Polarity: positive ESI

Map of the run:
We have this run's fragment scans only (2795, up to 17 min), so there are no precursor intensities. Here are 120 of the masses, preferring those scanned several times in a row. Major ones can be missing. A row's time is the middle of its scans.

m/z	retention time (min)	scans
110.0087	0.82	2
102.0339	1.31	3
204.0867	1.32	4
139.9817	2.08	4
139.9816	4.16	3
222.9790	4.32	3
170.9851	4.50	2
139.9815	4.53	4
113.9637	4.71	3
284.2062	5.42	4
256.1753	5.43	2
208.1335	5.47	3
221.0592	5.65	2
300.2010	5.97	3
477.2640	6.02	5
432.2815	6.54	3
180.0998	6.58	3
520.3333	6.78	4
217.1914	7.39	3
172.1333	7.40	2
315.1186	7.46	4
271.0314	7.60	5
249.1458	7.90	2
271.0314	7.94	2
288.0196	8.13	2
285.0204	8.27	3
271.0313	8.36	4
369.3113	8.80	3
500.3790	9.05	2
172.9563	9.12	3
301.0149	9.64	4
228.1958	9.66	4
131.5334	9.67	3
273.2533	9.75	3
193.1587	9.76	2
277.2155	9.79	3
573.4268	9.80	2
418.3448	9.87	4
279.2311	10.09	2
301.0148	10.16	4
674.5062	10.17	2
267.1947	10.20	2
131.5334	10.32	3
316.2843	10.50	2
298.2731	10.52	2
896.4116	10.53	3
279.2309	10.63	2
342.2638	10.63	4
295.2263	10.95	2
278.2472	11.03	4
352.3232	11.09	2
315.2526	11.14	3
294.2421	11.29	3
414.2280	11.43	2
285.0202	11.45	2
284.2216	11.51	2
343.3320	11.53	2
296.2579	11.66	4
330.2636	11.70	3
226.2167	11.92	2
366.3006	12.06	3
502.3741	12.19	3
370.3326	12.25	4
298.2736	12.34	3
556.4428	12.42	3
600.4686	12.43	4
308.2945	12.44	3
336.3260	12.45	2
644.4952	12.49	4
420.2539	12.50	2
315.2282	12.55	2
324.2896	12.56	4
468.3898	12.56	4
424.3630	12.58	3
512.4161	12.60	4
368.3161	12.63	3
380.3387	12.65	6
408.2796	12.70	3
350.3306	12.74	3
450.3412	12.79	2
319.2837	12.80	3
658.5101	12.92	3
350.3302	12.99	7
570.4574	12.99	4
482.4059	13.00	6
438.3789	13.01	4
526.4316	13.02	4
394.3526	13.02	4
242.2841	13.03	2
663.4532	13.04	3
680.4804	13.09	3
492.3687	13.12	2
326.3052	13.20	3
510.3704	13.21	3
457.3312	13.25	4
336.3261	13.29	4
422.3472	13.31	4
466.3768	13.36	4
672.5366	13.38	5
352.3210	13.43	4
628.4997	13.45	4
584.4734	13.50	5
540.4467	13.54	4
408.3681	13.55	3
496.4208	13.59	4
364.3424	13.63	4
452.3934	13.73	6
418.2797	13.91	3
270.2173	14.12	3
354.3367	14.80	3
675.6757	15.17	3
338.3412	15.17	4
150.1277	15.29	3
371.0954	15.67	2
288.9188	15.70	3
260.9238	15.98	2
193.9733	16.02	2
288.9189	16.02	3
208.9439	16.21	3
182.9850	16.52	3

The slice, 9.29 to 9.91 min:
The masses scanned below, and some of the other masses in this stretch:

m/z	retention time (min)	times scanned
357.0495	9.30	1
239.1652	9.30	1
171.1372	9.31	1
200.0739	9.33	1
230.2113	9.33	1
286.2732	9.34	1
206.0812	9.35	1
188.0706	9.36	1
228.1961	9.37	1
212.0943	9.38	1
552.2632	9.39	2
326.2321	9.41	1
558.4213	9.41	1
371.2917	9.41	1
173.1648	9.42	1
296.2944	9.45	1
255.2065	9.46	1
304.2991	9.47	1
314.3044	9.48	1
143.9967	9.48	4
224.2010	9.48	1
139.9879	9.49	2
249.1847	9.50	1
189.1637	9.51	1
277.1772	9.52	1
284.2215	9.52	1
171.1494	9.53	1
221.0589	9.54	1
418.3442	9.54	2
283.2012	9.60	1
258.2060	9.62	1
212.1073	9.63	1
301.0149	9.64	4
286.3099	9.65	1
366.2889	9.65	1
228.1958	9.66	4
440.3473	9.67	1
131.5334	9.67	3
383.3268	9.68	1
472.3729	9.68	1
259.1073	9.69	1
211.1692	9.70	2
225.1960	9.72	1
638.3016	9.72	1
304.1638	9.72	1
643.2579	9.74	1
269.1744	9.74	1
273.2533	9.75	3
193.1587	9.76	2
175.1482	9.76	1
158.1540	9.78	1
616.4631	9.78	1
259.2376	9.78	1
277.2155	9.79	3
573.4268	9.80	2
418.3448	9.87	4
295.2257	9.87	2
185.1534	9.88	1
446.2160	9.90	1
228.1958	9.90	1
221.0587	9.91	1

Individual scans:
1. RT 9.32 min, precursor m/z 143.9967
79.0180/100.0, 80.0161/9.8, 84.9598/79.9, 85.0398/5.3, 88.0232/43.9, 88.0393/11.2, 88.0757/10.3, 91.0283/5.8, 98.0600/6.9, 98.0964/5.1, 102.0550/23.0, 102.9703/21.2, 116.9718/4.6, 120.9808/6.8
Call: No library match. No confident formula. By mass alone: 79.0180 C5H3O+.

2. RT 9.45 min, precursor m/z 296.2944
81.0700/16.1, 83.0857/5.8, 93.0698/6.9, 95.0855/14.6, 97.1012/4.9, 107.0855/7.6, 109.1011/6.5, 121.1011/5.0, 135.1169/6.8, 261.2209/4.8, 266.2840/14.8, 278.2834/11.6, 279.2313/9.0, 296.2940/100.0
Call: The ion is C19H38NO+. Confidence 0.98.
Peaks: 296.2940 = precursor; 278.2834 = C19H36N+ (H2O lost); 266.2840 = C18H36N+ (CH2O lost); 135.1169 = C10H15+; 121.1011 = C9H13+; 109.1011 = C8H13+; 107.0855 = C8H11+; 97.1012 = C7H13+; 95.0855 = C7H11+; 93.0698 = C7H9+; 83.0857 = C6H11+; 81.0700 = C6H9+

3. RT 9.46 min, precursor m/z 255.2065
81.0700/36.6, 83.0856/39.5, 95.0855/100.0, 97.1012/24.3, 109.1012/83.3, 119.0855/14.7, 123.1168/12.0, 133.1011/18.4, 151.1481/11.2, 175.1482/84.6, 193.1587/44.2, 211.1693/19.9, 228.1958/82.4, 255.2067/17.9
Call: The ion is C14H27N2O2+. Confidence 0.95.
Peaks: 255.2067 = precursor; 228.1958 = C13H26NO2+ (HCN lost); 211.1693 = C13H23O2+ (CH4N2 lost); 193.1587 = C13H21O+ (CH6N2O lost); 175.1482 = C13H19+; 151.1481 = C11H19+; 133.1011 = C10H13+; 123.1168 = C9H15+; 119.0855 = C9H11+; 109.1012 = C8H13+; 97.1012 = C7H13+; 95.0855 = C7H11+; 83.0856 = C6H11+; 81.0700 = C6H9+

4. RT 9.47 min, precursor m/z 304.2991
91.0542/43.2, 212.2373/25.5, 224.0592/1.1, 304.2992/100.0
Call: The ion is C21H38N+. Confidence 1.00. Likely class: Benzene and substituted derivatives.
Peaks: 304.2992 = precursor; 212.2373 = C14H30N+ (C7H8 lost); 91.0542 = C7H7+

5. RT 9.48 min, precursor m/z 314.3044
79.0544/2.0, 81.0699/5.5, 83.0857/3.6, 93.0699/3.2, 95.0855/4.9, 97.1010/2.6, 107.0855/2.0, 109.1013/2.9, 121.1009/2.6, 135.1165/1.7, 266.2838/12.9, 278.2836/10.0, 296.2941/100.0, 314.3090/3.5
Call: Ion C19H40NO2+, likely [M+H]+ of C19H39NO2; structure open. Confidence 0.97.
Peaks: 314.3090 = precursor; 296.2941 = C19H38NO+ (H2O lost); 278.2836 = C19H36N+ (2 H2O lost); 266.2838 = C18H36N+ (CH4O2 lost); 95.0855 = C7H11+; 81.0699 = C6H9+

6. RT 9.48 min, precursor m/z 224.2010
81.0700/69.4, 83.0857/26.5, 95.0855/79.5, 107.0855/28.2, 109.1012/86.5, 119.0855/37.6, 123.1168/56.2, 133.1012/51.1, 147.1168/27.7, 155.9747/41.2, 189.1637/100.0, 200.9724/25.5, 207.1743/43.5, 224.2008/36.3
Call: The ion is C14H26NO+. Confidence 0.98.
Peaks: 224.2008 = precursor; 207.1743 = C14H23O+ (NH3 lost); 189.1637 = C14H21+ (H2O + NH3 lost); 147.1168 = C11H15+; 123.1168 = C9H15+; 119.0855 = C9H11+; 109.1012 = C8H13+; 107.0855 = C8H11+; 95.0855 = C7H11+; 83.0857 = C6H11+; 81.0700 = C6H9+

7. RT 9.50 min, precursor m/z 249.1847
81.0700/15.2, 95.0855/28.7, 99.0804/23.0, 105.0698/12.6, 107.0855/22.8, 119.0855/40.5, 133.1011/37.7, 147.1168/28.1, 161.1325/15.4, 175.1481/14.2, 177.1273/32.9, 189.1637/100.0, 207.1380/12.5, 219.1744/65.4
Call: The ion is C16H25O2+. Confidence 1.00.
Peaks: 219.1744 = C15H23O+ (CH2O lost); 207.1380 = C13H19O2+ (C3H6 lost); 189.1637 = C14H21+ (C2H4O2 lost); 177.1273 = C12H17O+ (C4H8O lost); 175.1481 = C13H19+ (C3H6O2 lost); 161.1325 = C12H17+ (C4H8O2 lost); 147.1168 = C11H15+; 133.1011 = C10H13+; 119.0855 = C9H11+; 107.0855 = C8H11+; 105.0698 = C8H9+; 99.0804 = C6H11O+; 95.0855 = C7H11+; 81.0700 = C6H9+

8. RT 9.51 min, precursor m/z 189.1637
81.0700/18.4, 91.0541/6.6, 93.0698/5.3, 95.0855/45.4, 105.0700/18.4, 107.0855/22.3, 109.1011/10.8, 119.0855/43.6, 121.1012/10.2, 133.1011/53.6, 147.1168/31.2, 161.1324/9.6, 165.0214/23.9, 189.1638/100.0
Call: The ion is C14H21+. Confidence 1.00.
Peaks: 189.1638 = precursor; 161.1324 = C12H17+ (C2H4 lost); 147.1168 = C11H15+ (C3H6 lost); 133.1011 = C10H13+ (C4H8 lost); 121.1012 = C9H13+ (C5H8 lost); 119.0855 = C9H11+ (C5H10 lost); 109.1011 = C8H13+ (C6H8 lost); 107.0855 = C8H11+ (C6H10 lost); 105.0700 = C8H9+ (C6H12 lost); 95.0855 = C7H11+ (C7H10 lost); 93.0698 = C7H9+ (C7H12 lost); 91.0541 = C7H7+ (C7H14 lost); 81.0700 = C6H9+

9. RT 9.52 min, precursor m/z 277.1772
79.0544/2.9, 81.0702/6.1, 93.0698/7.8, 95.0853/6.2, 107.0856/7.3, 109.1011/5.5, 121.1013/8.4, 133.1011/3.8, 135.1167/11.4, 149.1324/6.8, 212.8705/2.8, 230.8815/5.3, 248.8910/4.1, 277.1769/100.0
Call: Ion formula probably C15H26NaO3+. Confidence 0.74.
Peaks: 277.1769 = precursor; 149.1324 = C11H17+; 135.1167 = C10H15+; 133.1011 = C10H13+; 121.1013 = C9H13+; 109.1011 = C8H13+; 107.0856 = C8H11+; 95.0853 = C7H11+; 93.0698 = C7H9+; 81.0702 = C6H9+; 79.0544 = C6H7+

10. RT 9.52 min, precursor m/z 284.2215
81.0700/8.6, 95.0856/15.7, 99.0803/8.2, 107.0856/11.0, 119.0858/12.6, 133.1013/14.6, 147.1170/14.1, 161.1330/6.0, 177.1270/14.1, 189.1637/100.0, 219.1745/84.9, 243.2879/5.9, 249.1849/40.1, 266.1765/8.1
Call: The ion is C16H30NO3+. Confidence 0.95.
Peaks: 249.1849 = C16H25O2+ (H2O + NH3 lost); 219.1745 = C15H23O+; 189.1637 = C14H21+; 147.1170 = C11H15+; 133.1013 = C10H13+; 119.0858 = C9H11+; 107.0856 = C8H11+; 99.0803 = C6H11O+; 95.0856 = C7H11+; 81.0700 = C6H9+

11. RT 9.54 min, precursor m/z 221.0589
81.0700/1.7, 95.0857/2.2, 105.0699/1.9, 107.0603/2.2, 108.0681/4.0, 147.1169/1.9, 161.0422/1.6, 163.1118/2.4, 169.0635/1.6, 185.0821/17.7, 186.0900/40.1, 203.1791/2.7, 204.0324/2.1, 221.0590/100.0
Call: Ion C10H10ClN4+, likely [M+H]+ of C10H9ClN4; structure open. This scan alone may not settle the call. Confidence 0.91.
Possible structures for C10H9ClN4 [M+H]+ (probability): 4-N-(6-chloropyridazin-3-yl)benzene-1,4-diamine, Nc1ccc(Nc2ccc(Cl)nn2)cc1: 26%; 4-N-(5-chloropyrimidin-2-yl)benzene-1,4-diamine, Nc1ccc(Nc2ncc(Cl)cn2)cc1: 4%; Nc1ccc(Nc2nccc(Cl)n2)cc1 (in silico): 3%; none of these: 67%
Peaks: 221.0590 = precursor; 204.0324 = C10H7ClN3+ (NH3 lost); 186.0900 = C10H10N4+•; 185.0821 = C10H9N4+ (HCl lost); 107.0603 = C6H7N2+; 105.0699 = C8H9+; 81.0700 = C6H9+

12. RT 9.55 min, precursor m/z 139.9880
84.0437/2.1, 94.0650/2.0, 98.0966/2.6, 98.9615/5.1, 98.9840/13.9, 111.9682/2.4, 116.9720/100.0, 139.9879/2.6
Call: Likely inorganic or metal-containing ion. This scan alone may not settle the call. Confidence 0.78.

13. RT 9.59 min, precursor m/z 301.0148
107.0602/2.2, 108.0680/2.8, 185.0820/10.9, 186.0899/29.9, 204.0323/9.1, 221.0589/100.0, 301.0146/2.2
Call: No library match. Candidate ion formulas, none certain: C10H10ClN4O3S+ 0.09. Mass differences fit SO3 to 221.0589.

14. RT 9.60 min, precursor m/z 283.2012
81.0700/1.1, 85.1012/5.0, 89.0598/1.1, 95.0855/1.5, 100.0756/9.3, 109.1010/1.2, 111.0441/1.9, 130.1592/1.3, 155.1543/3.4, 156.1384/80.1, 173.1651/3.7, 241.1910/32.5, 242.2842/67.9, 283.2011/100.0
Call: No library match. No confident formula. Mass differences fit C2H2O to 241.1910. By mass alone: 156.1384 C9H18NO+, 85.1012 C6H13+.

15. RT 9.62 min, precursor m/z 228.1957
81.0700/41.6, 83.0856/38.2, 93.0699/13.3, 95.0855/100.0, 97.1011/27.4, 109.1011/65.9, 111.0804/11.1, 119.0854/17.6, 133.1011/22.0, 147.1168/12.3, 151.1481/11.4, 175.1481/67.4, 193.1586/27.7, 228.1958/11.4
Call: The ion is C13H26NO2+. Confidence 1.00. Likely class: Fatty Acyls.
Peaks: 228.1958 = precursor; 193.1586 = C13H21O+ (H2O + NH3 lost); 175.1481 = C13H19+ (2 H2O + NH3 lost); 151.1481 = C11H19+ (C2H7NO2 lost); 147.1168 = C11H15+; 133.1011 = C10H13+; 119.0854 = C9H11+; 111.0804 = C7H11O+; 109.1011 = C8H13+; 97.1011 = C7H13+; 95.0855 = C7H11+; 93.0699 = C7H9+; 83.0856 = C6H11+; 81.0700 = C6H9+

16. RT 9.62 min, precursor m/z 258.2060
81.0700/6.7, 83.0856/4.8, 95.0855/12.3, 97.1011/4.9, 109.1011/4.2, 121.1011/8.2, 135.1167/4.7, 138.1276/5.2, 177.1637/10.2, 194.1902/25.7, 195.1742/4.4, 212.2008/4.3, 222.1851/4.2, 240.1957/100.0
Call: Ion C14H28NO3+, likely [M+H]+ of C14H27NO3; structure open. Confidence 1.00. Likely class: Fatty Acyls.
Possible structures for C14H27NO3 [M+H]+ (probability): 14-amino-14-oxotetradecanoic acid, NC(=O)CCCCCCCCCCCCC(=O)O (in silico): 12%; 14-amino-7-oxotetradecanoic acid, NCCCCCCCC(=O)CCCCCC(=O)O: 6%; none of these: 82%
Peaks: 240.1957 = C14H26NO2+ (H2O lost); 222.1851 = C14H24NO+ (2 H2O lost); 212.2008 = C13H26NO+ (CH2O2 lost); 195.1742 = C13H23O+ (CH5NO2 lost); 194.1902 = C13H24N+ (CH2O2 + H2O lost); 177.1637 = C13H21+; 138.1276 = C9H16N+; 135.1167 = C10H15+; 121.1011 = C9H13+; 109.1011 = C8H13+; 97.1011 = C7H13+; 95.0855 = C7H11+; 83.0856 = C6H11+; 81.0700 = C6H9+

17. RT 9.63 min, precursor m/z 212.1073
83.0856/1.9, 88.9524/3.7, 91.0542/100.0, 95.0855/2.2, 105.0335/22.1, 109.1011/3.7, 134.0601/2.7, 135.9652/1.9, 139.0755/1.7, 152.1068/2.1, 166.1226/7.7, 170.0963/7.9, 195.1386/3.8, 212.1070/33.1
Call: The ion is C14H14NO+. Confidence 1.00. Likely class: Benzene and substituted derivatives.
Peaks: 212.1070 = precursor; 170.0963 = C12H12N+ (C2H2O lost); 105.0335 = C7H5O+; 91.0542 = C7H7+

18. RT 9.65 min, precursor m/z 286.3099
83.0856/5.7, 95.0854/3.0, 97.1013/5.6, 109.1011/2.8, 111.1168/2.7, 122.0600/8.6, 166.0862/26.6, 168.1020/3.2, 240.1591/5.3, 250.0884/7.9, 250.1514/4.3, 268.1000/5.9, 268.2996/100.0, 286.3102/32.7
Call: Ion C18H40NO+, likely [M+H]+ of C18H39NO; structure open. Confidence 0.91.
Peaks: 286.3102 = precursor; 268.2996 = C18H38N+ (H2O lost); 97.1013 = C7H13+; 83.0856 = C6H11+

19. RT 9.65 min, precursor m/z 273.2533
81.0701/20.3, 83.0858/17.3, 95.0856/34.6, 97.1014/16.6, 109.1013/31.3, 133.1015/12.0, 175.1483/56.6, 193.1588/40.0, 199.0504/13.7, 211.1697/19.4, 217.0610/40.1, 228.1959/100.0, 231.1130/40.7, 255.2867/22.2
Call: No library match. No confident formula. Mass differences fit C2H7N to 228.1959. By mass alone: 97.1014 C7H13+, 83.0858 C6H11+.

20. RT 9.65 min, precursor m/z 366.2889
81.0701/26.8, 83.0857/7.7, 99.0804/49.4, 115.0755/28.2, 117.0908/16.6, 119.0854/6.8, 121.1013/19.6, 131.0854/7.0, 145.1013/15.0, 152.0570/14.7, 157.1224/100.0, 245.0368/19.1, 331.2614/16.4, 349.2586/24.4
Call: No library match. No confident formula. By mass alone: 157.1224 C9H17O2+, 145.1013 C11H13+, 131.0854 C10H11+, 121.1013 C9H13+, 119.0854 C9H11+, 115.0755 C6H11O2+, 83.0857 C6H11+, 81.0701 C6H9+.

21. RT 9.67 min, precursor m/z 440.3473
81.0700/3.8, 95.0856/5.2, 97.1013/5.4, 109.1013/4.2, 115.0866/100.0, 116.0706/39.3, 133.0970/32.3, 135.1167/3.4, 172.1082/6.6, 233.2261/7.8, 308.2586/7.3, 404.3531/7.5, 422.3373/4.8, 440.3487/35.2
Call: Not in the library, but it fragments like FA 17:1 amide of ornithine offset by +57.0215 = +C2H3NO. That gives C24H45N3O4 ([M+H]+). Treat the relationship as a lead only.
Peaks: 440.3487 = precursor; 422.3373 = C24H44N3O3+ (H2O lost); 308.2586 = C19H34NO2+; 233.2261 = C17H29+; 172.1082 = C7H14N3O2+; 135.1167 = C10H15+; 133.0970 = C5H13N2O2+; 116.0706 = C5H10NO2+; 115.0866 = C5H11N2O+; 109.1013 = C8H13+; 97.1013 = C7H13+; 95.0856 = C7H11+; 81.0700 = C6H9+

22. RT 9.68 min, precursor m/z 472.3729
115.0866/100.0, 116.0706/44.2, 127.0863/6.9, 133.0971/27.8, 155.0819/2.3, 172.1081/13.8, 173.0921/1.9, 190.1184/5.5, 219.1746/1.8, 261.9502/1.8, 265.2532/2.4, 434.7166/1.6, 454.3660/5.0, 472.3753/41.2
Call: Ion C25H50N3O5+, likely [M+H]+ of C25H49N3O5; structure open. Confidence 1.00. Likely class: Polypeptides.
Possible structures for C25H49N3O5 [M+H]+ (probability): CCCCCCCCCCCCCCCC(O)CC(=O)NCC(=O)NC(CCCN)C(=O)O (in silico): 17%; none of these: 83%
Peaks: 472.3753 = precursor; 454.3660 = C25H48N3O4+ (H2O lost); 190.1184 = C7H16N3O3+; 172.1081 = C7H14N3O2+; 133.0971 = C5H13N2O2+; 127.0863 = C6H11N2O+; 116.0706 = C5H10NO2+; 115.0866 = C5H11N2O+

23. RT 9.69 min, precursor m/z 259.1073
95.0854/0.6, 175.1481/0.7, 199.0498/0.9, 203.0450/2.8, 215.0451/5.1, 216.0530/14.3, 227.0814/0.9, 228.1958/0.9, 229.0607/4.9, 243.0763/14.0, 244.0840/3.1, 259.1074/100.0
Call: Ion formula probably C14H15N2O3+. Confidence 0.66.
Peaks: 259.1074 = precursor; 244.0840 = C13H12N2O3+•; 243.0763 = C13H11N2O3+ (CH4 lost); 229.0607 = C12H9N2O3+ (C2H6 lost); 227.0814 = C13H11N2O2+ (CH4O lost); 216.0530 = C11H8N2O3+•; 215.0451 = C11H7N2O3+ (C3H8 lost); 203.0450 = C10H7N2O3+ (C4H8 lost); 199.0498 = C11H7N2O2+ (C3H8O lost); 95.0854 = C7H11+

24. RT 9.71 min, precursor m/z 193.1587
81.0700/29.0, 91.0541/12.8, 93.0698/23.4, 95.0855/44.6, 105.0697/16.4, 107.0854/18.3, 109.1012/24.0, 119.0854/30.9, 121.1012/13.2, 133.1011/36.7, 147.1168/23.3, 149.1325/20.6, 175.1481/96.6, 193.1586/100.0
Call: Level 3: related to the [M+H-2H2O]+ ion of 12-Hydroxy lauric acid, O=C(O)CCCCCCCCCCCO, with +C (+12.0000 Da). Ion formula C13H21O+. The formula is firmer than the structure.
Peaks: 193.1586 = precursor; 175.1481 = C13H19+ (H2O lost); 149.1325 = C11H17+ (C2H4O lost); 147.1168 = C11H15+ (C2H6O lost); 133.1011 = C10H13+ (C3H8O lost); 121.1012 = C9H13+ (C4H8O lost); 119.0854 = C9H11+ (C4H10O lost); 109.1012 = C8H13+ (C5H8O lost); 107.0854 = C8H11+ (C5H10O lost); 105.0697 = C8H9+ (C5H12O lost); 95.0855 = C7H11+ (C6H10O lost); 93.0698 = C7H9+; 91.0541 = C7H7+; 81.0700 = C6H9+

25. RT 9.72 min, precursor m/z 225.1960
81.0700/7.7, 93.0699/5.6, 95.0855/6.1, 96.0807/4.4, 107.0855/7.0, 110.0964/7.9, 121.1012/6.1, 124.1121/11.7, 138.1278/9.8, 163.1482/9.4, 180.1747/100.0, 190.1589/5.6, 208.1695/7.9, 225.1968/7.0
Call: Ion C13H25N2O+, likely [M+H]+ of C13H24N2O; structure open. Confidence 0.73.
Peaks: 225.1968 = precursor; 208.1695 = C13H22NO+ (NH3 lost); 190.1589 = C13H20N+ (H2O + NH3 lost); 180.1747 = C12H22N+ (CH3NO lost); 163.1482 = C12H19+ (CH6N2O lost); 138.1278 = C9H16N+ (C4H9NO lost); 124.1121 = C8H14N+; 121.1012 = C9H13+; 110.0964 = C7H12N+; 107.0855 = C8H11+; 96.0807 = C6H10N+; 95.0855 = C7H11+; 93.0699 = C7H9+; 81.0700 = C6H9+

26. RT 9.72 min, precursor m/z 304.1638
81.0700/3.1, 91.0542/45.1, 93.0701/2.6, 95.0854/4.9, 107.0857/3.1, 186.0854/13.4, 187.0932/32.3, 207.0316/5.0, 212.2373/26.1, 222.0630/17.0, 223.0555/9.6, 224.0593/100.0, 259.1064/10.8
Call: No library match. No confident formula. Mass differences fit C2H7N to 259.1064. By mass alone: 91.0542 C7H7+. Commonly read as 91.0542 (benzyl or tropylium), though other structures fit.

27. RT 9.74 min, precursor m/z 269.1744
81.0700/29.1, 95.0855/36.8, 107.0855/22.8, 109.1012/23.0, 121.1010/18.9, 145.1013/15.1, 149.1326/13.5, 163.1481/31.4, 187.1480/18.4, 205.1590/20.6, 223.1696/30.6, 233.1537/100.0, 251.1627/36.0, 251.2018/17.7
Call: The ion is C15H25O4+. Confidence 0.99.
Peaks: 233.1537 = C15H21O2+ (2 H2O lost); 223.1696 = C14H23O2+ (CH2O2 lost); 205.1590 = C14H21O+ (CH2O2 + H2O lost); 187.1480 = C14H19+; 163.1481 = C12H19+; 149.1326 = C11H17+; 145.1013 = C11H13+; 121.1010 = C9H13+; 109.1012 = C8H13+; 107.0855 = C8H11+; 95.0855 = C7H11+; 81.0700 = C6H9+

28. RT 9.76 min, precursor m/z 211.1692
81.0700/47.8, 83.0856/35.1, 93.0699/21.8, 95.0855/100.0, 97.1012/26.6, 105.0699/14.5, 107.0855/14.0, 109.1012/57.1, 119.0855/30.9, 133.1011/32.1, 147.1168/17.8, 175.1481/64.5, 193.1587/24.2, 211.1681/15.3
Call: The ion is C13H23O2+. Confidence 1.00.
Peaks: 211.1681 = precursor; 193.1587 = C13H21O+ (H2O lost); 175.1481 = C13H19+ (2 H2O lost); 147.1168 = C11H15+; 133.1011 = C10H13+; 109.1012 = C8H13+; 107.0855 = C8H11+; 105.0699 = C8H9+; 97.1012 = C7H13+; 95.0855 = C7H11+; 93.0699 = C7H9+; 83.0856 = C6H11+; 81.0700 = C6H9+

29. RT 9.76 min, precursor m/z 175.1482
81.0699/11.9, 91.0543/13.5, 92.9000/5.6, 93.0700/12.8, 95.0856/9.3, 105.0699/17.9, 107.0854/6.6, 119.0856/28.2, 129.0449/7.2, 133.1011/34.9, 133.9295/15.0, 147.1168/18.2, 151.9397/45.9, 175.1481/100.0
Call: The ion is C13H19+. Confidence 1.00.
Peaks: 175.1481 = precursor; 147.1168 = C11H15+ (C2H4 lost); 133.1011 = C10H13+ (C3H6 lost); 119.0856 = C9H11+ (C4H8 lost); 107.0854 = C8H11+ (C5H8 lost); 105.0699 = C8H9+ (C5H10 lost); 95.0856 = C7H11+ (C6H8 lost); 93.0700 = C7H9+ (C6H10 lost); 91.0543 = C7H7+ (C6H12 lost); 81.0699 = C6H9+ (C7H10 lost)

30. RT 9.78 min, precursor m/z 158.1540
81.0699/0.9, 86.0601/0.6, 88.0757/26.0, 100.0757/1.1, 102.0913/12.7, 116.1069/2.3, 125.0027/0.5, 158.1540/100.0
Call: Ion C9H20NO+, likely [M+H]+ of C9H19NO; structure open. Confidence 1.00.
Peaks: 158.1540 = precursor; 116.1069 = C6H14NO+ (C3H6 lost); 102.0913 = C5H12NO+ (C4H8 lost); 100.0757 = C5H10NO+ (C4H10 lost); 88.0757 = C4H10NO+ (C5H10 lost)

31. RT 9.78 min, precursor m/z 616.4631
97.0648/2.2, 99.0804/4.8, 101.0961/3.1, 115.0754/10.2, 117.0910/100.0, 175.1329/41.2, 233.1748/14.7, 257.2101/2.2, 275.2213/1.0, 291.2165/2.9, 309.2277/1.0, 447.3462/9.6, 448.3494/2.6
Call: PPG (10), CC(O)COC(C)COC(C)COC(C)COC(C)COC(C)COC(C)COC(C)COC(C)COC(C)CO or a close isomer (C30H62O11, [M+NH4]+). Confidence 0.95. Likely class: Organooxygen compounds.
Possible structures for C30H62O11 [M+NH4]+ (probability): PPG (10), CC(O)COC(C)COC(C)COC(C)COC(C)COC(C)COC(C)COC(C)COC(C)COC(C)CO: 48%; CC(O)COC(C)COC(C)COC(C)COC(C)COCC(C)OCC(C)OCC(C)OCC(C)OCC(C)O: 10%; none of these: 42%
Peaks: 233.1748 = C12H25O4+; 175.1329 = C9H19O3+; 117.0910 = C6H13O2+; 115.0754 = C6H11O2+; 99.0804 = C6H11O+

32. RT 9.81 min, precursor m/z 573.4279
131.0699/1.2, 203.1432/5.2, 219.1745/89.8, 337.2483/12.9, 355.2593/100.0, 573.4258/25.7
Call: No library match. Candidate ion formulas, none certain: C34H57N2O5+ 0.16.

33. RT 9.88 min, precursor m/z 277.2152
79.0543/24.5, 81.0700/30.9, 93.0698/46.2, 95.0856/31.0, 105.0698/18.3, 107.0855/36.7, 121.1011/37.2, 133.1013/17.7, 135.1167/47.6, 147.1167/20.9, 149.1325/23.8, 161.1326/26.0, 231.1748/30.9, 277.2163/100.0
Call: The ion is C18H29O2+. Confidence 1.00.
Peaks: 277.2163 = precursor; 231.1748 = C16H23O+ (C2H6O lost); 161.1326 = C12H17+; 149.1325 = C11H17+; 147.1167 = C11H15+; 135.1167 = C10H15+; 133.1013 = C10H13+; 121.1011 = C9H13+; 107.0855 = C8H11+; 105.0698 = C8H9+; 95.0856 = C7H11+; 93.0698 = C7H9+; 81.0700 = C6H9+; 79.0543 = C6H7+

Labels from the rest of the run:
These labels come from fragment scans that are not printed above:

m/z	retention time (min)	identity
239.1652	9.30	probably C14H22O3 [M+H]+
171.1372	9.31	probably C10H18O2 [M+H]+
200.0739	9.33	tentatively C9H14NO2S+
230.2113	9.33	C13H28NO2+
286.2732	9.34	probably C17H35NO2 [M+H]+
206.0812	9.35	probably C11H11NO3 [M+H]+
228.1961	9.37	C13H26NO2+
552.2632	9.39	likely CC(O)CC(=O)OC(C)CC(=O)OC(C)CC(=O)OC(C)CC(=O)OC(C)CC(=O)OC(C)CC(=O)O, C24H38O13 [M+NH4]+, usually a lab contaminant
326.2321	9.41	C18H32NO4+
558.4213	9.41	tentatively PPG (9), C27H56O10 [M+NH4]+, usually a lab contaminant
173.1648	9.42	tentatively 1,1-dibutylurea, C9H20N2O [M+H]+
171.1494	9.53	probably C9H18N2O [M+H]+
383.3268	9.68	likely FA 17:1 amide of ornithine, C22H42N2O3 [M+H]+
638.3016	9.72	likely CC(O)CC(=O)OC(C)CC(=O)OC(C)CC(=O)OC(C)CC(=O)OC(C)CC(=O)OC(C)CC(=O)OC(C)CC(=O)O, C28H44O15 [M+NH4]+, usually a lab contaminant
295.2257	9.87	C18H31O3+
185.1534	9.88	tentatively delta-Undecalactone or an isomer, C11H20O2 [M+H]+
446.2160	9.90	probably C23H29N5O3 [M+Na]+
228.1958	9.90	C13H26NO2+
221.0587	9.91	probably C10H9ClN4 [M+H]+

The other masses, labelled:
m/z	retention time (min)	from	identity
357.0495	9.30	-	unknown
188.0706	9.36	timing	probably [M+H-H2O]+ of the molecule that gives 206.0812 (C11H11NO3)
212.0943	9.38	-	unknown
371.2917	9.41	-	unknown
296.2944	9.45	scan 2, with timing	probably [M+H-H2O]+ of the molecule that gives 314.3044 (C19H39NO2)
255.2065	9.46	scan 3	C14H27N2O2+
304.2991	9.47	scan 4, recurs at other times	C21H38N+ (perhaps background, or a peak's tail)
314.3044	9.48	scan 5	probably C19H39NO2 [M+H]+
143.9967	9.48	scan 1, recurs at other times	unknown (perhaps background, or a peak's tail)
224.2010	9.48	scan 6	C14H26NO+
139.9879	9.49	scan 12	probably an inorganic or metal-containing ion
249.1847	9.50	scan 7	C16H25O2+
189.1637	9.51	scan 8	C14H21+
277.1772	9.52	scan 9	tentatively C15H26NaO3+
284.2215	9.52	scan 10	C16H30NO3+
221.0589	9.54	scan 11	probably C10H9ClN4 [M+H]+
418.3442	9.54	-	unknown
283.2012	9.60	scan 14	unknown
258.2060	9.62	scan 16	probably C14H27NO3 [M+H]+
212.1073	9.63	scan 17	C14H14NO+
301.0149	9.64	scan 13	unknown
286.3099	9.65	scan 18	probably C18H39NO [M+H]+
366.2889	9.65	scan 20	unknown
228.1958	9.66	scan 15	C13H26NO2+
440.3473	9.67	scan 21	probably C24H45N3O4 [M+H]+
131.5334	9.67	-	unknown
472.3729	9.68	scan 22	probably C25H49N3O5 [M+H]+
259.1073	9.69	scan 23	tentatively C14H15N2O3+
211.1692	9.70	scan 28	C13H23O2+
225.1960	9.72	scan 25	probably C13H24N2O [M+H]+
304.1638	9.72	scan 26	unknown
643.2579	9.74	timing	probably [M+Na]+ of the molecule that gives 638.3016 (C28H44O15), usually a lab contaminant
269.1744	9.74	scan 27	C15H25O4+
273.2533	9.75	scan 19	unknown
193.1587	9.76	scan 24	C13H21O+
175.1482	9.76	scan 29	C13H19+
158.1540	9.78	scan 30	probably C9H19NO [M+H]+
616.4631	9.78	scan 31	PPG (10) or an isomer, C30H62O11 [M+NH4]+, usually a lab contaminant
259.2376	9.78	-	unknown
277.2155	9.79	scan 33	C18H29O2+
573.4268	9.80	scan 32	unknown
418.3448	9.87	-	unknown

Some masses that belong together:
- At 9.35 min, 2 masses probably come from one molecule, C11H11NO3: 206.0812 [M+H]+ and 188.0706 [M+H-H2O]+.
- At 9.48 min, 2 masses probably come from one molecule, C19H39NO2: 314.3044 [M+H]+ and 296.2944 [M+H-H2O]+.
- At 9.72 min, 2 masses probably come from one molecule, likely CC(O)CC(=O)OC(C)CC(=O)OC(C)CC(=O)OC(C)CC(=O)OC(C)CC(=O)OC(C)CC(=O)OC(C)CC(=O)O (C28H44O15), usually a lab contaminant: 638.3016 [M+NH4]+ and 643.2579 [M+Na]+.